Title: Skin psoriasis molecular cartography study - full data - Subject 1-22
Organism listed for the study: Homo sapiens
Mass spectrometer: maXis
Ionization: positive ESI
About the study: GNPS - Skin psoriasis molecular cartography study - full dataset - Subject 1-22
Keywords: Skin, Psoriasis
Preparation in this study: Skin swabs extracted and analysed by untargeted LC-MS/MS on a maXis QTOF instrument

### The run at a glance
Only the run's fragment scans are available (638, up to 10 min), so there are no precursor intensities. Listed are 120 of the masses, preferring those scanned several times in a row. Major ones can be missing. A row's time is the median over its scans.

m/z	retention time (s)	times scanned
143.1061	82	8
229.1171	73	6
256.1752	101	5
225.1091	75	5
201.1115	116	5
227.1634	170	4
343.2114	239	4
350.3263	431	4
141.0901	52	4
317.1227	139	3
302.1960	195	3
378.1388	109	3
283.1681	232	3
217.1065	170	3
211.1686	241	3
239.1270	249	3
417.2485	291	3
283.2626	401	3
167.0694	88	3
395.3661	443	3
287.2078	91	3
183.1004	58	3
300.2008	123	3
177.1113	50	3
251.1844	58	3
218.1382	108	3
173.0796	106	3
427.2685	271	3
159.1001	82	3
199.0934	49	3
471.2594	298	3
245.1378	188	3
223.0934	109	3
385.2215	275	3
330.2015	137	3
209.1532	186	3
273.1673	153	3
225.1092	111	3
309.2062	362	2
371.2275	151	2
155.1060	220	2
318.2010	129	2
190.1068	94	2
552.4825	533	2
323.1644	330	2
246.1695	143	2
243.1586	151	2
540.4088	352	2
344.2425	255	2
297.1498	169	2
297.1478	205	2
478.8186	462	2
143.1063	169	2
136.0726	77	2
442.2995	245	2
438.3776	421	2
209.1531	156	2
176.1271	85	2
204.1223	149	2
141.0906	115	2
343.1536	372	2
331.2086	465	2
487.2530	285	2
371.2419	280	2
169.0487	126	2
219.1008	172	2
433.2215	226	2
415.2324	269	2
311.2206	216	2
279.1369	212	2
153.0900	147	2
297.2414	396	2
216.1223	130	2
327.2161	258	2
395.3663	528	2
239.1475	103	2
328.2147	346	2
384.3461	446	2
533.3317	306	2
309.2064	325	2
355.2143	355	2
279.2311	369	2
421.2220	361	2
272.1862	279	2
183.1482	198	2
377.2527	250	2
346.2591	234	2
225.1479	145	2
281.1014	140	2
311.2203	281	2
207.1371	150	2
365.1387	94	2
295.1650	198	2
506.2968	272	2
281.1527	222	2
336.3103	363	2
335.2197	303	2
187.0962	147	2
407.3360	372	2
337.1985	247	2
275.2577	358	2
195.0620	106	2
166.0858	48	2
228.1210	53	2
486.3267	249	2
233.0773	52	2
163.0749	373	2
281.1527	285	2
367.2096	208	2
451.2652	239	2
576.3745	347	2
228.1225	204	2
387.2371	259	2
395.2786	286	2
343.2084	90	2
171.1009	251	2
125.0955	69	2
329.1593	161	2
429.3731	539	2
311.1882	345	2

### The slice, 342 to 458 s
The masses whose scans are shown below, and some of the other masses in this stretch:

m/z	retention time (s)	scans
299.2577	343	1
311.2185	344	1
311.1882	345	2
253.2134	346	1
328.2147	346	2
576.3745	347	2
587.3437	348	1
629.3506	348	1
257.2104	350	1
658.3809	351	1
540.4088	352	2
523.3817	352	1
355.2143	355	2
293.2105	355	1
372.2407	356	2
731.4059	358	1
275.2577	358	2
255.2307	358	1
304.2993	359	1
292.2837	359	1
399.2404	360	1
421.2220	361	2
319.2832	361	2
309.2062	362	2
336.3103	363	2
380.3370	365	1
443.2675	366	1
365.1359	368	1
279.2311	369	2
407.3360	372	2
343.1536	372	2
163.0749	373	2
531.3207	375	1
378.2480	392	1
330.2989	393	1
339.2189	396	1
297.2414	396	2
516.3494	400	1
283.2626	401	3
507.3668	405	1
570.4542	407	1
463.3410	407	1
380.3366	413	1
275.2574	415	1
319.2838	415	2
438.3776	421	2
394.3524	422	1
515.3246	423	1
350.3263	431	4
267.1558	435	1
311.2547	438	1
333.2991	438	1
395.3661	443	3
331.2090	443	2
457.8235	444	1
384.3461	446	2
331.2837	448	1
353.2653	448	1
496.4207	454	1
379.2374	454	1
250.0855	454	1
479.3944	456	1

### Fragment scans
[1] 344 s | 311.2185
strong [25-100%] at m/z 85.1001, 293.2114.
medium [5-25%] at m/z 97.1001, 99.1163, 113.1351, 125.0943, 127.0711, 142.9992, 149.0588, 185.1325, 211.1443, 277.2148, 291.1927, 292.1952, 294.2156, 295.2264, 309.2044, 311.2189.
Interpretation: Small ions: 99.1163 C7H15+, 97.1001 C7H13+, 85.1001 C6H13+. No confident formula. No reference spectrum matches.

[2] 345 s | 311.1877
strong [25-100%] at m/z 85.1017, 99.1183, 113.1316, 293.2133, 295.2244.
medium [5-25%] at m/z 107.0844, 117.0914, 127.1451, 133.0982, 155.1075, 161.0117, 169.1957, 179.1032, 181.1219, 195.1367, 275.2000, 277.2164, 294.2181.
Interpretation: Small ions: 117.0914 C6H13O2+, 113.1316 C8H17+, 85.1017 C6H13+. No confident formula. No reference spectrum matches.

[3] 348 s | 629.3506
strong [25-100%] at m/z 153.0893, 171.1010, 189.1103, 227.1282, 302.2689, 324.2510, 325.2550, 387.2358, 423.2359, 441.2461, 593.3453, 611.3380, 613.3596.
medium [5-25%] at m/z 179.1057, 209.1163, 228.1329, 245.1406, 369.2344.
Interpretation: Mass differences fit H2O to 611.3380. No confident formula. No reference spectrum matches.

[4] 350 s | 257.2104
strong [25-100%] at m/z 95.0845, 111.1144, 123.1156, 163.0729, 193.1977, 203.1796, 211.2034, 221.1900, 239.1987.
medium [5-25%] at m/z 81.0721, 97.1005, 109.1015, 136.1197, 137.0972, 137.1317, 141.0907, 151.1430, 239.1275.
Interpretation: Ion formula C15H29O3+; adduct and structure open. Estimated probability 0.99.
Annotated peaks: m/z 95.0845 C7H11+ loss of C8H18O3; m/z 97.1005 C7H13+ loss of C8H16O3; m/z 109.1015 C8H13+ loss of C7H16O3; m/z 123.1156 C9H15+ loss of C6H14O3; m/z 137.1317 C10H17+ loss of C5H12O3; m/z 141.0907 C8H13O2+ loss of C7H16O; m/z 203.1796 C15H23+ loss of 3 H2O; m/z 211.2034 C14H27O+ loss of CH2O2; m/z 221.1900 C15H25O+ loss of 2 H2O; m/z 239.1987 C15H27O2+ loss of H2O

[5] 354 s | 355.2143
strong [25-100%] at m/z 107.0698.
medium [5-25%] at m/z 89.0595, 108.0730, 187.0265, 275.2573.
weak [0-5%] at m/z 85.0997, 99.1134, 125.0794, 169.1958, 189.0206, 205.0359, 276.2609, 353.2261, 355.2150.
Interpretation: Likely 2-(2-dodecoxyethoxy)ethyl hydrogen sulfate, CCCCCCCCCCCCOCCOCCOS(=O)(=O)O or a close isomer (C16H34O6S, [M+H]+). Estimated probability 0.76.
Annotated peaks: m/z 89.0595 C4H9O2+; m/z 107.0698 C4H11O3+; m/z 187.0265 C4H11O6S+ loss of C12H24; m/z 275.2573 C16H35O3+ loss of SO3; m/z 355.2150 precursor

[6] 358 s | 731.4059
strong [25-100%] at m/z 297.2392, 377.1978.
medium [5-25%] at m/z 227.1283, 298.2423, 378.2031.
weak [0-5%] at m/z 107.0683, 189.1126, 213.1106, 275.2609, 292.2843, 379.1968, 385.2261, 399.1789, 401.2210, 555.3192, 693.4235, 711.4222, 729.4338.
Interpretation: Elutes with scan 5, and the two masses fit one molecule, C16H34O6S, as [M+H]+ there and [2M+Na]+ here. So this ion is probably C32H68NaO12S2+.
Annotated peaks: m/z 227.1283 C12H19O4+

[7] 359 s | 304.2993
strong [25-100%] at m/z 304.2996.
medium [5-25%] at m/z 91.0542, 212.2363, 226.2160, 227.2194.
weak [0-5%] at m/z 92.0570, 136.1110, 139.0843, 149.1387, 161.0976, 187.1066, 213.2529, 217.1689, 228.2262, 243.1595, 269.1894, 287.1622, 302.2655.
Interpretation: Ion formula C21H38N+; adduct and structure open. Estimated probability 1.00.
Annotated peaks: m/z 91.0542 C7H7+; m/z 136.1110 C9H14N+ loss of C12H24; m/z 212.2363 C14H30N+ loss of C7H8; m/z 304.2996 precursor

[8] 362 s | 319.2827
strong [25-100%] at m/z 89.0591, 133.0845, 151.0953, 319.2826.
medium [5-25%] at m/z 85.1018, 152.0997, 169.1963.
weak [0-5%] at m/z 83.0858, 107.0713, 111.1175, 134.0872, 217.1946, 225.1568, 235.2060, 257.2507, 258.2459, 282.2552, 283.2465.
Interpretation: Ion formula C18H39O4+; adduct and structure open. Estimated probability 0.99.
Annotated peaks: m/z 85.1018 C6H13+; m/z 151.0953 C6H15O4+ loss of C12H24; m/z 319.2826 precursor

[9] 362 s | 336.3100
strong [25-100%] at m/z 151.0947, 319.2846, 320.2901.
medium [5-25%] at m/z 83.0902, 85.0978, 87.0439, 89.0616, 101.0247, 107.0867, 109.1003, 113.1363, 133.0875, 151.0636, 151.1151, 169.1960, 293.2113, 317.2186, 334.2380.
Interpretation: Likely Triethylene Glycol Monododecyl Ether, CCCCCCCCCCCCOCCOCCOCCO or a close isomer (C18H38O4, [M+NH4]+). This scan alone may not settle the call. Estimated probability 0.75.
Annotated peaks: m/z 87.0439 C4H7O2+; m/z 109.1003 C8H13+; m/z 151.0947 C6H15O4+ loss of C12H27N; m/z 319.2846 C18H39O4+ loss of NH3

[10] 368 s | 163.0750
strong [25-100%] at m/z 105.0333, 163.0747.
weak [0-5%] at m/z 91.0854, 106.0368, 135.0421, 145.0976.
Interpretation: Ion formula C10H11O2+; adduct and structure open. Possibly formed in the source. Estimated probability 0.95.
Annotated peaks: m/z 105.0333 C7H5O+ loss of C3H6O; m/z 163.0747 precursor

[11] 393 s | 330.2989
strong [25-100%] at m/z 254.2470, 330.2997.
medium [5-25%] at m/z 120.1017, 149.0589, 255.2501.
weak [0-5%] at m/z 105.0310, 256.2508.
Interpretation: C19H40NO3+; most likely C19H39NO3 as [M+H]+. No structure assigned. Estimated probability 0.99. Class: Fatty Acyls.
Annotated peaks: m/z 120.1017 C5H14NO2+; m/z 254.2470 C16H32NO+ loss of C3H8O2; m/z 330.2997 precursor

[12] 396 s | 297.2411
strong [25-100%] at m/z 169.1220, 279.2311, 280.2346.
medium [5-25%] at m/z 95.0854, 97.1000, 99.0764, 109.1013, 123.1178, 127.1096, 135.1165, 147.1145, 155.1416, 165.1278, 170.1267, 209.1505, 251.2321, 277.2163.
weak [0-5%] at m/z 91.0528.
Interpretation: Ion formula C18H33O3+; adduct and structure open. Estimated probability 1.00.
Annotated peaks: m/z 91.0528 C7H7+; m/z 95.0854 C7H11+; m/z 97.1000 C7H13+; m/z 109.1013 C8H13+ loss of C10H20O3; m/z 135.1165 C10H15+ loss of C8H18O3; m/z 155.1416 C10H19O+ loss of C8H14O2; m/z 165.1278 C11H17O+ loss of C7H16O2; m/z 169.1220 C10H17O2+ loss of C8H16O; m/z 279.2311 C18H31O2+ loss of H2O

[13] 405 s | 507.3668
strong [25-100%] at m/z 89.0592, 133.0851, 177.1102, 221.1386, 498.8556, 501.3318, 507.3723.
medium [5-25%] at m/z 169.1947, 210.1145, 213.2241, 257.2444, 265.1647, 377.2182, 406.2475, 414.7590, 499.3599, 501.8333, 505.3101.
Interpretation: Small ions: 169.1947 C12H25+, 89.0592 C4H9O2+. No confident formula. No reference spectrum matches.

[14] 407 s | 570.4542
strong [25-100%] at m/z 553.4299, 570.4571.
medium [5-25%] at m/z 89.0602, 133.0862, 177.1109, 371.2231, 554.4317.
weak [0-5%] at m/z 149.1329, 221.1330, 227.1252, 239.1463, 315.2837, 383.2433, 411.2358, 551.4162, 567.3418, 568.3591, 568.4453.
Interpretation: C29H64NO9+; most likely C29H60O9 as [M+NH4]+. No structure assigned. Estimated probability 0.91. Class: Organooxygen compounds.
Annotated peaks: m/z 89.0602 C4H9O2+; m/z 133.0862 C6H13O3+; m/z 149.1329 C11H17+; m/z 177.1109 C8H17O4+; m/z 221.1330 C17H17+; m/z 227.1252 C12H19O4+; m/z 239.1463 C10H23O6+; m/z 371.2231 C16H35O9+ loss of C13H29N; m/z 553.4299 C29H61O9+ loss of NH3; m/z 570.4571 precursor
Chance of each structure for C29H60O9 [M+NH4]+: CCCCCCCCCCCCCOCCOCCOCCOCCOCCOCCOCCOCCO (0.33); CC(C)CCCCCCCCCCOCCOCCOCCOCCOCCOCCOCCOCCO (0.07); not listed (0.60)

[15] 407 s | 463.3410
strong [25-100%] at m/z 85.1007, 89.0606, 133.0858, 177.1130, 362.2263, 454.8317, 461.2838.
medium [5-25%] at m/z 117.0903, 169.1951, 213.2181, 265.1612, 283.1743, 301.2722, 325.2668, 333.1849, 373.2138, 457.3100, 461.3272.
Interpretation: Tentative composition C28H47O5+.

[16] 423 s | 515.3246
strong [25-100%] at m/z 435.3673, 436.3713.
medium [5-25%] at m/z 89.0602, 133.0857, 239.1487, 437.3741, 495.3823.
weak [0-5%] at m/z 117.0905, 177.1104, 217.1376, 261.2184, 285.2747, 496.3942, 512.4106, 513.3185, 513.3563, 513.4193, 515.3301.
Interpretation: Tentatively CCCCCCCCCCCCCCOCCOCCOCCOCCOCCOS(=O)(=O)O or a related isomer (C24H50O9S, [M+H]+). Estimated probability 0.60. Class: Organic sulfuric acids and derivatives.
Annotated peaks: m/z 89.0602 C4H9O2+; m/z 133.0857 C6H13O3+; m/z 177.1104 C8H17O4+; m/z 239.1487 C10H23O6+; m/z 435.3673 C24H51O6+ loss of SO3

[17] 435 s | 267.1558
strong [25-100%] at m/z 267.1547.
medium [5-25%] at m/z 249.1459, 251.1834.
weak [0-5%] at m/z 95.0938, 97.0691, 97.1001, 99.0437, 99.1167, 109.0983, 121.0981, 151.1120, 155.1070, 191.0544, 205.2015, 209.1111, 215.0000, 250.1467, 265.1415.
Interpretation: Tentative composition C13H24NaO4+. This scan alone may not settle the call. Estimated probability 0.70.
Annotated peaks: m/z 97.1001 C7H13+ loss of C6H11NaO4; m/z 99.0437 C5H7O2+ loss of C8H17NaO2; m/z 99.1167 C7H15+ loss of C6H9NaO4; m/z 151.1120 C10H15O+; m/z 155.1070 C9H15O2+ loss of C4H9NaO2; m/z 249.1459 C13H22NaO3+ loss of H2O; m/z 267.1547 precursor
Chance of each structure for C13H24O4 [M+Na]+: 6-(1-hydroxybutyl)-2,2,6-trimethyloxane-3-carboxylic acid, CCCC(O)C1(C)CCC(C(=O)O)C(C)(C)O1 (0.11); CC(C)C(O)C1(C)CCC(C(=O)O)C(C)(C)O1 (0.07); not listed (0.82)

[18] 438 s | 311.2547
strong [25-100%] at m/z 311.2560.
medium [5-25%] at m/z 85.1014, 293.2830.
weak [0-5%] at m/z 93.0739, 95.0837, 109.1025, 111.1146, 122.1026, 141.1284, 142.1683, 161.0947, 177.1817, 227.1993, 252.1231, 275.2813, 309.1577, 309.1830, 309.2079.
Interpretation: Ion formula C17H36NaO3+; adduct and structure open. This ion alone may not settle the call.

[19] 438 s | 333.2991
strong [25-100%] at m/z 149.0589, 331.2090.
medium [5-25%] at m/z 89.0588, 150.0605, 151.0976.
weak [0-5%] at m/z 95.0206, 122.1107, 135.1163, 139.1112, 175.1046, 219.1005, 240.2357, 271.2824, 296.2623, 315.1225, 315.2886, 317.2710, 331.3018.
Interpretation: Tentative composition C19H41O4+. This scan alone may not settle the call.

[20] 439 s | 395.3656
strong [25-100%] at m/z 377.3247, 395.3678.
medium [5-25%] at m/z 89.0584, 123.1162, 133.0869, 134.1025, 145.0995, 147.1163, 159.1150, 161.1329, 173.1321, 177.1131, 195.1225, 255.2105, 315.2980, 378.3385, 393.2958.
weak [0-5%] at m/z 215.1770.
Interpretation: Tentative composition C29H47+. This scan alone may not settle the call.

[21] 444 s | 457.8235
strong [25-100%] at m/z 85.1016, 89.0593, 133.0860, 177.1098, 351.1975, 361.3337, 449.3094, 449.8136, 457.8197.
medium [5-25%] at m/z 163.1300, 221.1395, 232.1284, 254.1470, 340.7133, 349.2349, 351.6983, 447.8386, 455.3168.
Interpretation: Small ions: 133.0860 C6H13O3+, 89.0593 C4H9O2+, 85.1016 C6H13+. No confident formula. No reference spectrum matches.

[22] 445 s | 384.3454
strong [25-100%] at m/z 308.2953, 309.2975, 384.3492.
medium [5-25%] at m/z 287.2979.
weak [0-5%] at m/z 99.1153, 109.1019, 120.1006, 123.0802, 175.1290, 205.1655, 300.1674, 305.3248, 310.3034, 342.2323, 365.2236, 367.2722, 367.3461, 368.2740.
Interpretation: Tentative formulas, best first: C23H46NO3+ 0.56. The first would be C23H45NO3 as [M+H]+. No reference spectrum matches.

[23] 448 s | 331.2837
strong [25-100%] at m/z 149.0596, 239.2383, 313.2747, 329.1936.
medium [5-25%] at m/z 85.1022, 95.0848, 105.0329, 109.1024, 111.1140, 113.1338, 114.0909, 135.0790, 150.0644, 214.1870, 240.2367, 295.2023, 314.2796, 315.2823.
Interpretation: Ion formula C19H39O4+; adduct and structure open. This scan alone may not settle the call.

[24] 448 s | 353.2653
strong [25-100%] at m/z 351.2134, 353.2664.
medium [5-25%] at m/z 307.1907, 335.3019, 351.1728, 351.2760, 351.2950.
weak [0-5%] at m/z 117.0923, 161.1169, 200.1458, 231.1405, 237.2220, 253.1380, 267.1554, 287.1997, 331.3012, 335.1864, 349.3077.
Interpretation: Tentative composition C19H38NaO4+. This ion alone may not settle the call.

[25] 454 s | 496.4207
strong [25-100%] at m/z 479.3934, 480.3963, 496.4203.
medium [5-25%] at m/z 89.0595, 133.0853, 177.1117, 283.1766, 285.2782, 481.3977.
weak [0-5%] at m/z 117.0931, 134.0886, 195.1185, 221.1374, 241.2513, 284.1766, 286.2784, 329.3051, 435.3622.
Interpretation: Tentatively 3,6,9,12,15,18-Hexaoxadotriacontan-1-ol, CCCCCCCCCCCCCCOCCOCCOCCOCCOCCOCCO or a related isomer (C26H54O7, [M+NH4]+). Estimated probability 0.67. Class: Organooxygen compounds.
Annotated peaks: m/z 479.3934 C26H55O7+ loss of NH3; m/z 496.4203 precursor

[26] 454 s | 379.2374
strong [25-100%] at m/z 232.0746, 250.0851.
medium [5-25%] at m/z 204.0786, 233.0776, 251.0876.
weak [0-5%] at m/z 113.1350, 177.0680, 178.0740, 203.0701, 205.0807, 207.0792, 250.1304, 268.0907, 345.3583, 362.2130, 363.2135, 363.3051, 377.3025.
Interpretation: Tentatively Octocrylene, CCCCC(CC)COC(=O)C(C#N)=C(c1ccccc1)c1ccccc1 (C24H27NO2, [M+NH4]+). This scan alone may not settle the call. Estimated probability 0.52.
Annotated peaks: m/z 204.0786 C15H10N+ loss of C9H21NO2; m/z 250.0851 C16H12NO2+ loss of C8H19N
Chance of each structure for C24H27NO2 [M+NH4]+: Octocrylene, CCCCC(CC)COC(=O)C(C#N)=C(c1ccccc1)c1ccccc1 (0.52); not listed (0.48)

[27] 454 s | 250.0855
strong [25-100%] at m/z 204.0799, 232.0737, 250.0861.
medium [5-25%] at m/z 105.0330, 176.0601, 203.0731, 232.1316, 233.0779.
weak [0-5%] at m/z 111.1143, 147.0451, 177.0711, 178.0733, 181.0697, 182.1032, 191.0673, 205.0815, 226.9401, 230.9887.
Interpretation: Tentatively 2-Cyano-3,3-diphenylacrylic acid, N#CC(C(=O)O)=C(c1ccccc1)c1ccccc1 (C16H11NO2, [M+H]+). Estimated probability 0.64.
Annotated peaks: m/z 105.0330 C7H5O+ loss of C9H7NO; m/z 176.0601 C14H8+•; m/z 203.0731 C15H9N+•; m/z 204.0799 C15H10N+ loss of CH2O2; m/z 232.0737 C16H10NO+ loss of H2O; m/z 250.0861 precursor
Chance of each structure for C16H11NO2 [M+H]+: 2-Cyano-3,3-diphenylacrylic acid, N#CC(C(=O)O)=C(c1ccccc1)c1ccccc1 (0.64); not listed (0.36)

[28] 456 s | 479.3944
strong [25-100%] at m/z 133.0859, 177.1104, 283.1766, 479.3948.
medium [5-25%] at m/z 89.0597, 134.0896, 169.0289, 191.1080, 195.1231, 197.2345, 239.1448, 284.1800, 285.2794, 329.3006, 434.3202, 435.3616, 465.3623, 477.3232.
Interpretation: Comes out with scan 25, and together they fit one molecule, C26H54O7, as [M+NH4]+ there and [M+H]+ here. The ion is then C26H55O7+.

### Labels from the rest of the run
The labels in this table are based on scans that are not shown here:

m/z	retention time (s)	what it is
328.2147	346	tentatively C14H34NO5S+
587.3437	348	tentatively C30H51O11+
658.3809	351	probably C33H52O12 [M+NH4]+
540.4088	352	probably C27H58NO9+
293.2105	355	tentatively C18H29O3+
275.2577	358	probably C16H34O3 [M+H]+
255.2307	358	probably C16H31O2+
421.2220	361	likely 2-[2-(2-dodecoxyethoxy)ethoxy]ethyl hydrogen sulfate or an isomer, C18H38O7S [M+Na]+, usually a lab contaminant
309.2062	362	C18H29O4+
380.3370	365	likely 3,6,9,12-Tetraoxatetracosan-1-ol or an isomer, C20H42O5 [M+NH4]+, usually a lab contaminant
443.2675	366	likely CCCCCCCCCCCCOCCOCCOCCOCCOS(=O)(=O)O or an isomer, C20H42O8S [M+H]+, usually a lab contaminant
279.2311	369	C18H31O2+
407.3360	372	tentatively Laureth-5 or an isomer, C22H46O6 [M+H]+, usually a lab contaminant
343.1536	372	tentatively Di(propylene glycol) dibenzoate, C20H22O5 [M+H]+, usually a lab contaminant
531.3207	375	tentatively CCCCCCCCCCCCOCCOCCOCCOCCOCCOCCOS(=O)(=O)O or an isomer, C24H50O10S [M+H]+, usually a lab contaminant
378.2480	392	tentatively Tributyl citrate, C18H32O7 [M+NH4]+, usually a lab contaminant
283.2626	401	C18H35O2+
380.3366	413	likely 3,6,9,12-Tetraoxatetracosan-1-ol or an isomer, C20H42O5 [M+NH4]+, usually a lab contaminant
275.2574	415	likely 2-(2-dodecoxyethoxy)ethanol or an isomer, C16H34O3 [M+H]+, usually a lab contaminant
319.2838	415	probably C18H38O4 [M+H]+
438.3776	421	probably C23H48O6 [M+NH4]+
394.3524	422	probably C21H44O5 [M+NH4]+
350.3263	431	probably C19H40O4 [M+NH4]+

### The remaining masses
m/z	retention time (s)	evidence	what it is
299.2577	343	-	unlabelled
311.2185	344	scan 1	unlabelled
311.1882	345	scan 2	unlabelled
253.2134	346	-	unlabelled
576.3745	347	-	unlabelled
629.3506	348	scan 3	unlabelled
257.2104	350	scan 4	C15H29O3+
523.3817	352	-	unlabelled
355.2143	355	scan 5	likely 2-(2-dodecoxyethoxy)ethyl hydrogen sulfate or an isomer, C16H34O6S [M+H]+, usually a lab contaminant
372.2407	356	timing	probably [M+NH4]+ of the molecule that gives 355.2143 (likely 2-(2-dodecoxyethoxy)ethyl hydrogen sulfate or an isomer), usually a lab contaminant
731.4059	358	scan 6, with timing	probably [2M+Na]+ of the molecule that gives 355.2143 (likely 2-(2-dodecoxyethoxy)ethyl hydrogen sulfate or an isomer), usually a lab contaminant
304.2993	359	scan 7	C21H38N+
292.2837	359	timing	probably [M+NH4]+ of the molecule that gives 275.2577 (C16H34O3)
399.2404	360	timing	probably [M+H]+ of the molecule that gives 421.2220 (C18H38O7S), usually a lab contaminant
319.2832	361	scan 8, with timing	probably [M+H]+ of the molecule that gives 336.3103 (likely Triethylene Glycol Monododecyl Ether or an isomer), usually a lab contaminant
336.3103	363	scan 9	likely Triethylene Glycol Monododecyl Ether or an isomer, C18H38O4 [M+NH4]+, usually a lab contaminant
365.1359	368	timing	probably [M+Na]+ of the molecule that gives 343.1536 (tentatively Di(propylene glycol) dibenzoate), usually a lab contaminant
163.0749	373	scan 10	C10H11O2+
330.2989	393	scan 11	probably C19H39NO3 [M+H]+
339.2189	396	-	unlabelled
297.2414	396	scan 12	C18H33O3+
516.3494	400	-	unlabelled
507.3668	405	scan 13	unlabelled
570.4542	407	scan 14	probably C29H60O9 [M+NH4]+
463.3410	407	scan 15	tentatively C28H47O5+
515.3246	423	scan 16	tentatively CCCCCCCCCCCCCCOCCOCCOCCOCCOCCOS(=O)(=O)O or an isomer, C24H50O9S [M+H]+, usually a lab contaminant
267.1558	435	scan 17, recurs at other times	tentatively C13H24NaO4+ (perhaps background, or a peak's tail)
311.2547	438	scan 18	probably C17H36NaO3+
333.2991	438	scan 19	tentatively C19H41O4+
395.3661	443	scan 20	tentatively C29H47+
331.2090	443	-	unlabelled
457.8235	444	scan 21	unlabelled
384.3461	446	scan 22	unlabelled
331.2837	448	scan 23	probably C19H39O4+
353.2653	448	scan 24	tentatively C19H38NaO4+
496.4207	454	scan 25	tentatively 3,6,9,12,15,18-Hexaoxadotriacontan-1-ol or an isomer, C26H54O7 [M+NH4]+, usually a lab contaminant
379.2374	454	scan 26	tentatively Octocrylene, C24H27NO2 [M+NH4]+, usually a lab contaminant
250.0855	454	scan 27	tentatively 2-Cyano-3,3-diphenylacrylic acid, C16H11NO2 [M+H]+
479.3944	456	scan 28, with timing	probably [M+H]+ of the molecule that gives 496.4207 (tentatively 3,6,9,12,15,18-Hexaoxadotriacontan-1-ol or an isomer), usually a lab contaminant

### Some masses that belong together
- At 355 s, 3 masses probably come from one molecule, likely 2-(2-dodecoxyethoxy)ethyl hydrogen sulfate or an isomer (C16H34O6S), usually a lab contaminant: 355.2143 [M+H]+, 372.2407 [M+NH4]+ and 731.4059 [2M+Na]+.
- At 358 s, 2 masses probably come from one molecule, C16H34O3: 275.2577 [M+H]+ and 292.2837 [M+NH4]+.
- At 361 s, 2 masses probably come from one molecule, likely 2-[2-(2-dodecoxyethoxy)ethoxy]ethyl hydrogen sulfate or an isomer (C18H38O7S), usually a lab contaminant: 421.2220 [M+Na]+ and 399.2404 [M+H]+.
- At 363 s, 2 masses probably come from one molecule, likely Triethylene Glycol Monododecyl Ether or an isomer (C18H38O4), usually a lab contaminant: 336.3103 [M+NH4]+ and 319.2832 [M+H]+.
- At 372 s, 2 masses probably come from one molecule, tentatively Di(propylene glycol) dibenzoate (C20H22O5), usually a lab contaminant: 343.1536 [M+H]+ and 365.1359 [M+Na]+.
- At 454 s, 2 masses probably come from one molecule, tentatively 3,6,9,12,15,18-Hexaoxadotriacontan-1-ol or an isomer (C26H54O7), usually a lab contaminant: 496.4207 [M+NH4]+ and 479.3944 [M+H]+.